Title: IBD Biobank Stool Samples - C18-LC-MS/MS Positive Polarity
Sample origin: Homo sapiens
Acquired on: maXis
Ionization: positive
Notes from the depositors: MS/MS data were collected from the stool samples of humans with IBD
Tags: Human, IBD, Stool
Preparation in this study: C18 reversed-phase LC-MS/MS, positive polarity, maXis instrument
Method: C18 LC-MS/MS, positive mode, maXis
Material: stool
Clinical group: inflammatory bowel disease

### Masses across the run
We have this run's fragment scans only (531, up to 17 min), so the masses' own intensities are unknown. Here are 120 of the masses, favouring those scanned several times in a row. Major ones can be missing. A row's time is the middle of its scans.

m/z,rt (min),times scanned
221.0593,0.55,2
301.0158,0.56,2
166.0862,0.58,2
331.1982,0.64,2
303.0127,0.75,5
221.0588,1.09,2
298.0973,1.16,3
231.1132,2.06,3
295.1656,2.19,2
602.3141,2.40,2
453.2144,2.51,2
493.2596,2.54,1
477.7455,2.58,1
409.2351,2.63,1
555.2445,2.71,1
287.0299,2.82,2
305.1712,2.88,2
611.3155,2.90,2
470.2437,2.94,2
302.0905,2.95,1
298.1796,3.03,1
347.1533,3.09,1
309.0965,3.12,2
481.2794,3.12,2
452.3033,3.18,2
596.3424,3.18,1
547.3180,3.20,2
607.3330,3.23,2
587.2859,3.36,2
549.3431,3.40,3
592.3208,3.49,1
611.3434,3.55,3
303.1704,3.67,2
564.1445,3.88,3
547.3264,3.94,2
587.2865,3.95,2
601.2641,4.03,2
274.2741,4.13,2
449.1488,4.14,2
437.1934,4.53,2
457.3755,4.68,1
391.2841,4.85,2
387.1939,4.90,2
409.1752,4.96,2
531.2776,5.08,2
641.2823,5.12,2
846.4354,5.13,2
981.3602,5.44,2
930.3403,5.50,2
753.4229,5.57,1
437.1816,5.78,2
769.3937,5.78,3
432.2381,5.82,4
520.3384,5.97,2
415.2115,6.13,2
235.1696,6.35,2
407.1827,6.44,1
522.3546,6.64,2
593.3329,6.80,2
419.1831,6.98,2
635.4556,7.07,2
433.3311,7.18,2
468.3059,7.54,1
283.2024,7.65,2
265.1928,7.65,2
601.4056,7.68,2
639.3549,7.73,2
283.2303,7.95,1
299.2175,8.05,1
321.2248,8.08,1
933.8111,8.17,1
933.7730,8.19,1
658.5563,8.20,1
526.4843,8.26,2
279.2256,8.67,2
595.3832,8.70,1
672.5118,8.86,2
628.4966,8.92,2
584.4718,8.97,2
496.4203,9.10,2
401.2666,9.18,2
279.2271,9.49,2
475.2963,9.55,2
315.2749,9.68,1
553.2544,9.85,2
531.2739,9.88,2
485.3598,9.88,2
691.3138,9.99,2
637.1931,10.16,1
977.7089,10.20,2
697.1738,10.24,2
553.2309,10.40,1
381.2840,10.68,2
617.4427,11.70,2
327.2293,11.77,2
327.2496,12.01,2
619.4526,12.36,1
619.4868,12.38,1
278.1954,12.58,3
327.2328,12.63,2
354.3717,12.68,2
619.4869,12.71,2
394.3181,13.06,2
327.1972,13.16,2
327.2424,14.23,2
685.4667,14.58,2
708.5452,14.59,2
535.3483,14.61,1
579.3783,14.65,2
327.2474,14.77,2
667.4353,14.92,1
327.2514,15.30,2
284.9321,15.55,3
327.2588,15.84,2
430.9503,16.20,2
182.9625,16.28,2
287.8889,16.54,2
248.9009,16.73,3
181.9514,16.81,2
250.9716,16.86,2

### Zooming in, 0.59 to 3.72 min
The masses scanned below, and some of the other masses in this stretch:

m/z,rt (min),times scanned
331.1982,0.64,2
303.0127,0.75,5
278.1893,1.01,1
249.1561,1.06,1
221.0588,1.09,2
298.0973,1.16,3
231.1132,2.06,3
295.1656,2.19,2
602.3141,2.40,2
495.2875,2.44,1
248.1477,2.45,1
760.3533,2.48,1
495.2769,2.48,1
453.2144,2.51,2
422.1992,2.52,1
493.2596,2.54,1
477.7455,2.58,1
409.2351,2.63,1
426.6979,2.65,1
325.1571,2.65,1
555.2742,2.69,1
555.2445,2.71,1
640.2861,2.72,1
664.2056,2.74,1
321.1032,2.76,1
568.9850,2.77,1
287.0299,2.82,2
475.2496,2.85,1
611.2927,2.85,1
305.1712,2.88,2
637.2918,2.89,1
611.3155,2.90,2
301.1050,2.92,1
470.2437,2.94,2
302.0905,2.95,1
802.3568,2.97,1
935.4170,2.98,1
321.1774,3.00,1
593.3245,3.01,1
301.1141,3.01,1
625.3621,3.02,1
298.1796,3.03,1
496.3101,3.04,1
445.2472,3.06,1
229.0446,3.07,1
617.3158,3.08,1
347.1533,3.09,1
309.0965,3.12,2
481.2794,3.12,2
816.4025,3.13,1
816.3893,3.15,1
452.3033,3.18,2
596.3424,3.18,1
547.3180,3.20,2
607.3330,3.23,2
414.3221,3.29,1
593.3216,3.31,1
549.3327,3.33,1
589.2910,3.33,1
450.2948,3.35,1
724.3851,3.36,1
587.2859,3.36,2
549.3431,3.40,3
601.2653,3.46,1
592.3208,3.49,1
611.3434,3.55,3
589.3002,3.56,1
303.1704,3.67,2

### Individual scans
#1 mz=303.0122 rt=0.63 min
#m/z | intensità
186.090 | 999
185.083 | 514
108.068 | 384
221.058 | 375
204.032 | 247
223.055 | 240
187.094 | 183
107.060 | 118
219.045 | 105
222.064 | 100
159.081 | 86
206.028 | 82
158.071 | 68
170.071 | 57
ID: Mass differences fit SO3 to 223.055. Formula candidates: C14H12BrN2O+, score 0.26.

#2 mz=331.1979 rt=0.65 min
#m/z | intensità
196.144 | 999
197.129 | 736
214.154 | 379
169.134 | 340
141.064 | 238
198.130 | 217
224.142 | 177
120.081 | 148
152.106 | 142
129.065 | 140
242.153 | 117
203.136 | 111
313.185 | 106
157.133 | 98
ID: Peaks explained: 214.154 C10H20N3O2+, 197.129 C10H17N2O2+, 196.144 C10H18N3O+, 169.134 C9H17N2O+. Ion C14H27N4O5+, likely [M+H]+ of C14H26N4O5; structure open. (p = 0.92).
Ranked candidates for C14H26N4O5 [M+H]+:
- Gln-Leu-Ala, CC(C)CC(NC(=O)C(N)CCC(N)=O)C(=O)NC(C)C(=O)O, p=0.45
- Gln-Ile-Ala, CCC(C)C(NC(=O)C(N)CCC(N)=O)C(=O)NC(C)C(=O)O, p=0.11
- other, p=0.44

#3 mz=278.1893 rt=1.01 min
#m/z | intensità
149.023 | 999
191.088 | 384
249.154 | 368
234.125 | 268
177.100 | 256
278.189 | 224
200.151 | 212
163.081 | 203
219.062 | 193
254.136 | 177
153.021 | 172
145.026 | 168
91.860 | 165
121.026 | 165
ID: No annotation.

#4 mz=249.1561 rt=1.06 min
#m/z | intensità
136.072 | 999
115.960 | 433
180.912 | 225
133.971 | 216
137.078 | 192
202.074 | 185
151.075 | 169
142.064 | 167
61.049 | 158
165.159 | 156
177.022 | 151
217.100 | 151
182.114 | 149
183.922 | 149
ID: Ion formula probably C12H22N2NaO2+. Another ion of the same compound would help confirm this. Much of the strong signal is not assigned to this ion.

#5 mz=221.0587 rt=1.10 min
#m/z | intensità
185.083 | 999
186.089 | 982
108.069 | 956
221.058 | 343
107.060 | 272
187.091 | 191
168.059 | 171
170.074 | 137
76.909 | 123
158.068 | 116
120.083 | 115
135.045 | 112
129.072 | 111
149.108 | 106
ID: Mass differences fit HCl to 185.083. Ion C10H10ClN4+, likely [M+H]+ of C10H9ClN4; structure open. This scan alone may not settle the call. (p = 0.91).
Ranked candidates for C10H9ClN4 [M+H]+:
- 4-N-(6-chloropyridazin-3-yl)benzene-1,4-diamine, Nc1ccc(Nc2ccc(Cl)nn2)cc1, p=0.26
- 4-N-(5-chloropyrimidin-2-yl)benzene-1,4-diamine, Nc1ccc(Nc2ncc(Cl)cn2)cc1, p=0.04
- Nc1ccc(Nc2nccc(Cl)n2)cc1 (in silico), p=0.03
- other, p=0.67

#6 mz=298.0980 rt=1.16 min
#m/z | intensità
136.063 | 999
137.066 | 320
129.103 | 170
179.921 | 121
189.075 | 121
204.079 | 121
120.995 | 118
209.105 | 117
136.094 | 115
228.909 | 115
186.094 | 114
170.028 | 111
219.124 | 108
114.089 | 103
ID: Ion formula probably C11H16N5O3S+. This scan alone may not settle the call. (p = 0.67).
Ranked candidates for C11H15N5O3S [M+H]+:
- 5'-methylthioadenosine, CSCC1OC(n2cnc3c(N)ncnc32)C(O)C1O, p=0.24
- other, p=0.76

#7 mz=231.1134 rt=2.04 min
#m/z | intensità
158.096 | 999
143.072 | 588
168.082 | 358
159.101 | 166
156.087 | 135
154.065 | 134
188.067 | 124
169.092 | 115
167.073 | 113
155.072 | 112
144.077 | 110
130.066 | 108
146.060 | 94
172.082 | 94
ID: Assigned ions: 158.096 C11H12N+, 154.065 C11H8N+, 146.060 C9H8NO+. Ion C13H15N2O2+, likely [M+H]+ of C13H14N2O2; structure open. (p = 0.78).
Ranked candidates for C13H14N2O2 [M+H]+:
- Tetrahydroharman-3-carboxylic acid, CC1NC(C(=O)O)Cc2c1[nH]c1ccccc21, p=0.23
- other, p=0.77

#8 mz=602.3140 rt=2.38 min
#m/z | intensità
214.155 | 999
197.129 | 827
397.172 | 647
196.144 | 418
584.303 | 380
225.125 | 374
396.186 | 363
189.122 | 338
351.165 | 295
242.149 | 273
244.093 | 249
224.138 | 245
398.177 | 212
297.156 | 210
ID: Assigned ions: 584.303 C25H42N7O9+, 242.149 C11H20N3O3+, 214.155 C10H20N3O2+, 197.129 C10H17N2O2+, 196.144 C10H18N3O+, 189.122 C8H17N2O3+. Ion C25H44N7O10+, likely [M+H]+ of C25H43N7O10; structure open. (p = 0.99) Likely class: Carboxylic acids and derivatives.

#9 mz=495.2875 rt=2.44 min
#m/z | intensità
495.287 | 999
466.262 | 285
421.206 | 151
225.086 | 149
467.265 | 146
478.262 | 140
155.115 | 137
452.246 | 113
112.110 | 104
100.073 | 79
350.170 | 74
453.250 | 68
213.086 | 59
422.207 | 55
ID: Mass differences fit NH3 to 478.262.

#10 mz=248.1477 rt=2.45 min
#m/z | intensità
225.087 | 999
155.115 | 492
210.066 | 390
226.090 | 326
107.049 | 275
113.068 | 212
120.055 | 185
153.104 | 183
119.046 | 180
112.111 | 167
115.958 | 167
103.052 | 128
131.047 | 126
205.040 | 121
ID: Low-mass fragments fit 112.111 C7H14N+.

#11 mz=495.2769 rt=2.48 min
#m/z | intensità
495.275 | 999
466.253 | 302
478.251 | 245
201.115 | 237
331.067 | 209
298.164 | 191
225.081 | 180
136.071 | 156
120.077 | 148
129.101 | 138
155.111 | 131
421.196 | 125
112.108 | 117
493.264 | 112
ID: Mass differences fit NH3 to 478.251. Formula candidates: C24H39N4O7+, score 0.19.

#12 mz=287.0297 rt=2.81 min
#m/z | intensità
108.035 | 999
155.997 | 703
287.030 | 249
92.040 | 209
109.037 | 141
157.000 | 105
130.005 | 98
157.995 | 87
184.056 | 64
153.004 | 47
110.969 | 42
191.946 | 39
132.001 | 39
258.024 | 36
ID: Formula candidates: C8H12N2NaO6S+, score 0.09.

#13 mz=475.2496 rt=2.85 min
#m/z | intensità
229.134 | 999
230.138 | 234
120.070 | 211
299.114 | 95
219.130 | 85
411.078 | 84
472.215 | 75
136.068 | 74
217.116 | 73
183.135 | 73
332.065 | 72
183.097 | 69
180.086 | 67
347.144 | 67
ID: Ion formula probably C28H32FN4O2+. (p = 0.53)

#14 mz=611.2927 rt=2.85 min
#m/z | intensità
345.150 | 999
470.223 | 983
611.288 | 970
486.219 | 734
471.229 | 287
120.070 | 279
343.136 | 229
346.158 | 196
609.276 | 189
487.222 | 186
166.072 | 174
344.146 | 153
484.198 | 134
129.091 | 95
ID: Low-mass fragments fit 129.091 C7H13O2+.

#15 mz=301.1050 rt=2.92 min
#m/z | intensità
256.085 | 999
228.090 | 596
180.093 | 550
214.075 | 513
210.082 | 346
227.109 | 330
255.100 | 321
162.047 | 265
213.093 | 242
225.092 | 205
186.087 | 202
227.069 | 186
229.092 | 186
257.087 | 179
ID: Mass differences fit CH3NO to 256.085, CH2O2 to 255.100.

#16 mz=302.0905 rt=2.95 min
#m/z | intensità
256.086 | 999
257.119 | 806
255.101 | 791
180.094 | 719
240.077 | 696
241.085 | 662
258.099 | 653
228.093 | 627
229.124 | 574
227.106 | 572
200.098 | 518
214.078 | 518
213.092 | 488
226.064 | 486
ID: Mass differences fit CO2 to 258.099, CH2O2 to 256.086.

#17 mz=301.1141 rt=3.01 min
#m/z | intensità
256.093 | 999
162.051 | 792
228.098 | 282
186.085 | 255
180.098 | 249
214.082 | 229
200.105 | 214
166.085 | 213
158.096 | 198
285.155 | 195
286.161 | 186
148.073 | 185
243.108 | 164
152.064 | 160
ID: Mass differences fit CH3NO to 256.093. Low-mass fragments fit 158.096 C11H12N+. Formula candidates: C11H17N4O6+, score 0.12.

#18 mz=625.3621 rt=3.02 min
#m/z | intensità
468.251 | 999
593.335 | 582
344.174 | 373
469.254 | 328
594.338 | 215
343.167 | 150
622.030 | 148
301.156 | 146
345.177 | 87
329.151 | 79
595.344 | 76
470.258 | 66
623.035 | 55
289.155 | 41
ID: Assigned ions: 595.344 C33H47N4O6+, 593.335 C33H45N4O6+, 344.174 C22H22N3O+, 289.155 C16H21N2O3+. Ion C34H49N4O7+, likely [M+H]+ of C34H48N4O7; structure open. (p = 0.94) Likely class: Tetrapyrroles and derivatives.

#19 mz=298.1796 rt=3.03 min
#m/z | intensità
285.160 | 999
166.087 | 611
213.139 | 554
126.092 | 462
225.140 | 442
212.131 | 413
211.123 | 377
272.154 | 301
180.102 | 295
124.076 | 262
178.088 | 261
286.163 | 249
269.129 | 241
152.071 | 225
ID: Low-mass fragments fit 166.087 C9H12NO2+, 152.071 C8H10NO2+, 126.092 C7H12NO+, 124.076 C7H10NO+.

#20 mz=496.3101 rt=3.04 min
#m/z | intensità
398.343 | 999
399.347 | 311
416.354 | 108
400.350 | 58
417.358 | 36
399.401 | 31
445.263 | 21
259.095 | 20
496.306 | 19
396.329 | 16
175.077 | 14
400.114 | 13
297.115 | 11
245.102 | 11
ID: Mass differences fit SO3 to 416.354. Fragments: 416.354 C27H46NO2+, 398.343 C27H44NO+. Ion formula probably C27H46NO5S+. (p = 0.60). Likely class: Steroids and steroid derivatives.
Ranked candidates for C27H45NO5S [M+H]+:
- CC(C)CCCC(C)C1CCC2C3CC(=NO)C4=CC(OS(=O)(=O)O)CCC4(C)C3CCC12C, p=0.10
- CC1CCC2C(C)C3CCC4C(CC5C4CC(O)C4CC(OS(=O)(=O)O)CCC45C)C3CN2C1 (in silico), p=0.05
- other, p=0.85

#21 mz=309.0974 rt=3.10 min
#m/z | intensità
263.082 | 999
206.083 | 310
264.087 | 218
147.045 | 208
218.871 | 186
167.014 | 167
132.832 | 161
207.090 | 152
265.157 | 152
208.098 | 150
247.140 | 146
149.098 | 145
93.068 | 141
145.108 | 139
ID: Mass differences fit C6H10O5 to 147.045. Formula candidates: C16H13N4O3+, score 0.14.

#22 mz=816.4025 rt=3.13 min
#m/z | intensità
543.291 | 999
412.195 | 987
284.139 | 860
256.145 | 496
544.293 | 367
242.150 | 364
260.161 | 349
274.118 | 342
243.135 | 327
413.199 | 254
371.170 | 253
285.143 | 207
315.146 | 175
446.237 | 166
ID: Assigned product ions: 284.139 C16H18N3O2+, 274.118 C14H16N3O3+, 242.150 C11H20N3O3+. Ion C41H54N9O9+, likely [M+H]+ of C41H53N9O9; structure open. (p = 0.96) Likely class: Polypeptides.

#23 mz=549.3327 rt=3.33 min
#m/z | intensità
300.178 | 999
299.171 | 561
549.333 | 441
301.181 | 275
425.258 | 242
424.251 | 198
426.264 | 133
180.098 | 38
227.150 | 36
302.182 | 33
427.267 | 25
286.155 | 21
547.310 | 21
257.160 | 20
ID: Ion formula probably C32H43N4O4+. What was isolated is the M+2 isotope of that ion. (p = 0.59)

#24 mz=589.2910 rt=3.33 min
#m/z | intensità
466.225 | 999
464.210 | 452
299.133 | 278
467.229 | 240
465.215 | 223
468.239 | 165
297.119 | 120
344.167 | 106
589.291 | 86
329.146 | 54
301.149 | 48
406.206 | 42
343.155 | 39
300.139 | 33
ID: Ion C33H39N4O6+, likely [M+H]+ of C33H38N4O6; structure open. (p = 0.82) Likely class: Tetrapyrroles and derivatives. What was isolated is the M+2 isotope of that ion.

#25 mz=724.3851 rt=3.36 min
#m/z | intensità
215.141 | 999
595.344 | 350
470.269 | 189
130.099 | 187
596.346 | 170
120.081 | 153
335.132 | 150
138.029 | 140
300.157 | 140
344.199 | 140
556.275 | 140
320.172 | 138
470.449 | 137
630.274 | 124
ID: Mass differences fit C5H7NO3 to 595.344. Low-mass fragments fit 120.081 C8H10N+.

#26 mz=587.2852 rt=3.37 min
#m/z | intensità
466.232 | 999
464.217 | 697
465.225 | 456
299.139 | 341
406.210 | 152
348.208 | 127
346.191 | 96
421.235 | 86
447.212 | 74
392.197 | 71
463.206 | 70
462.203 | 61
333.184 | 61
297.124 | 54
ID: Ion C33H39N4O6+, likely [M+H]+ of C33H38N4O6; structure open. (p = 0.98). Likely class: Tetrapyrroles and derivatives.
Ranked candidates for C33H38N4O6 [M+H]+:
- C=CC1=C(C)C(Cc2[nH]c(C=c3[nH]c(=CC4=NC(=O)C(C)C4=CC)c(C)c3CCC(=O)O)c(CCC(=O)O)c2C)NC1=O, p=0.22
- other, p=0.78

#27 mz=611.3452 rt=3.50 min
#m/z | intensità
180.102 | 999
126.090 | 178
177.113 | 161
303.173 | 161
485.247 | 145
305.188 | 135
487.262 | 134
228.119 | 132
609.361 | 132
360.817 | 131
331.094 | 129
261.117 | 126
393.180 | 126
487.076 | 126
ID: Ion C33H47N4O7+, likely [M+H]+ of C33H46N4O7; structure open. (p = 0.78) Likely class: Tetrapyrroles and derivatives. This scan alone may not settle the call.

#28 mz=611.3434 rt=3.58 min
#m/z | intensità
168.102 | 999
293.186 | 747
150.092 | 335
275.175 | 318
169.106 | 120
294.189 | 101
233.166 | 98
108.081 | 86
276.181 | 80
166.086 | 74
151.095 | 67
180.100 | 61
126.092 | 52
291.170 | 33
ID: Assigned product ions: 293.186 C16H25N2O3+, 168.102 C9H14NO2+. Ion formula probably C33H47N4O7+. (p = 0.85) Likely class: Tetrapyrroles and derivatives.

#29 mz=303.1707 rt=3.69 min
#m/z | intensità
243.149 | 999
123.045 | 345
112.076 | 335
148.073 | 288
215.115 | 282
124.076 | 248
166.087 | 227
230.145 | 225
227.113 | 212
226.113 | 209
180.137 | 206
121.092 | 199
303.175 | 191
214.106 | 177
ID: Mass differences fit C2H4O2 to 243.149. Ion C17H23N2O3+, likely [M+H]+ of C17H22N2O3; structure open. (p = 0.70)

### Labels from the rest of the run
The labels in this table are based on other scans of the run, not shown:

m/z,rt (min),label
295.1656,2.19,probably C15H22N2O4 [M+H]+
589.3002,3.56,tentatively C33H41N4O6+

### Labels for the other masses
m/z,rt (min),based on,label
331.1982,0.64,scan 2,probably C14H26N4O5 [M+H]+
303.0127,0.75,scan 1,not assigned
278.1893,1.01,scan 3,not assigned
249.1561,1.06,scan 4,tentatively C12H22N2NaO2+ (the spectrum may be mixed)
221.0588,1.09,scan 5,probably C10H9ClN4 [M+H]+
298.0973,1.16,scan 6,tentatively C11H16N5O3S+
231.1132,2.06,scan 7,probably C13H14N2O2 [M+H]+
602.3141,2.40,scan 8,probably C25H43N7O10 [M+H]+
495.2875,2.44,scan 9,not assigned
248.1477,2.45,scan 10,not assigned
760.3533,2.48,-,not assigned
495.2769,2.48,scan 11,not assigned
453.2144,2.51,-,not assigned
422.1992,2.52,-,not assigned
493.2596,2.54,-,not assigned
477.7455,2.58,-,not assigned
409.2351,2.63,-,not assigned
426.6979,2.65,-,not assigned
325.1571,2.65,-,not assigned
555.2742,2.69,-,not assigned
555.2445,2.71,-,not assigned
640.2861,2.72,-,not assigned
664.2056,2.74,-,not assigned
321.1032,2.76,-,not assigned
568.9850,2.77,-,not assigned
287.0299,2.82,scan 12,not assigned
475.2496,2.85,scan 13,tentatively C28H32FN4O2+
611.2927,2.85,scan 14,not assigned
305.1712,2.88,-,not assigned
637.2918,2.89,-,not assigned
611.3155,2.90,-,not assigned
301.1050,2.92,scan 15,not assigned
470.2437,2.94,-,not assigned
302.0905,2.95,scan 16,not assigned
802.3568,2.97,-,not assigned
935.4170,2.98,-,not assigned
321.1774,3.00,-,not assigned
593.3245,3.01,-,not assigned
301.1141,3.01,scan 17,not assigned
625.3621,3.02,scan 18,probably C34H48N4O7 [M+H]+
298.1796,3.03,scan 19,not assigned
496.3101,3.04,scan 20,tentatively C27H46NO5S+
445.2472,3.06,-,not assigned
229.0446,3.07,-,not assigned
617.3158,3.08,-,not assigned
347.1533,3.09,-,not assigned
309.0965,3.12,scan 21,not assigned
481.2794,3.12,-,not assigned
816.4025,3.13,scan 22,probably C41H53N9O9 [M+H]+
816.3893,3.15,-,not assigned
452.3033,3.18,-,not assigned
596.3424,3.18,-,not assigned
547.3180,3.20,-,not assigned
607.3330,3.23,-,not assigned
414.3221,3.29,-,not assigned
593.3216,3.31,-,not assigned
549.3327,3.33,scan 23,perhaps an isotope peak of C32H43N4O4+
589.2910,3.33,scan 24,perhaps an isotope peak of C33H39N4O6+
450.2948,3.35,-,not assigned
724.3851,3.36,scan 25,not assigned
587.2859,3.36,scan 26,probably C33H38N4O6 [M+H]+
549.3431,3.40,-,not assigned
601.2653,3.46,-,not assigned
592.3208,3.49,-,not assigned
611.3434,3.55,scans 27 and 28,probably C33H46N4O7 [M+H]+
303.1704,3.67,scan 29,probably C17H22N2O3 [M+H]+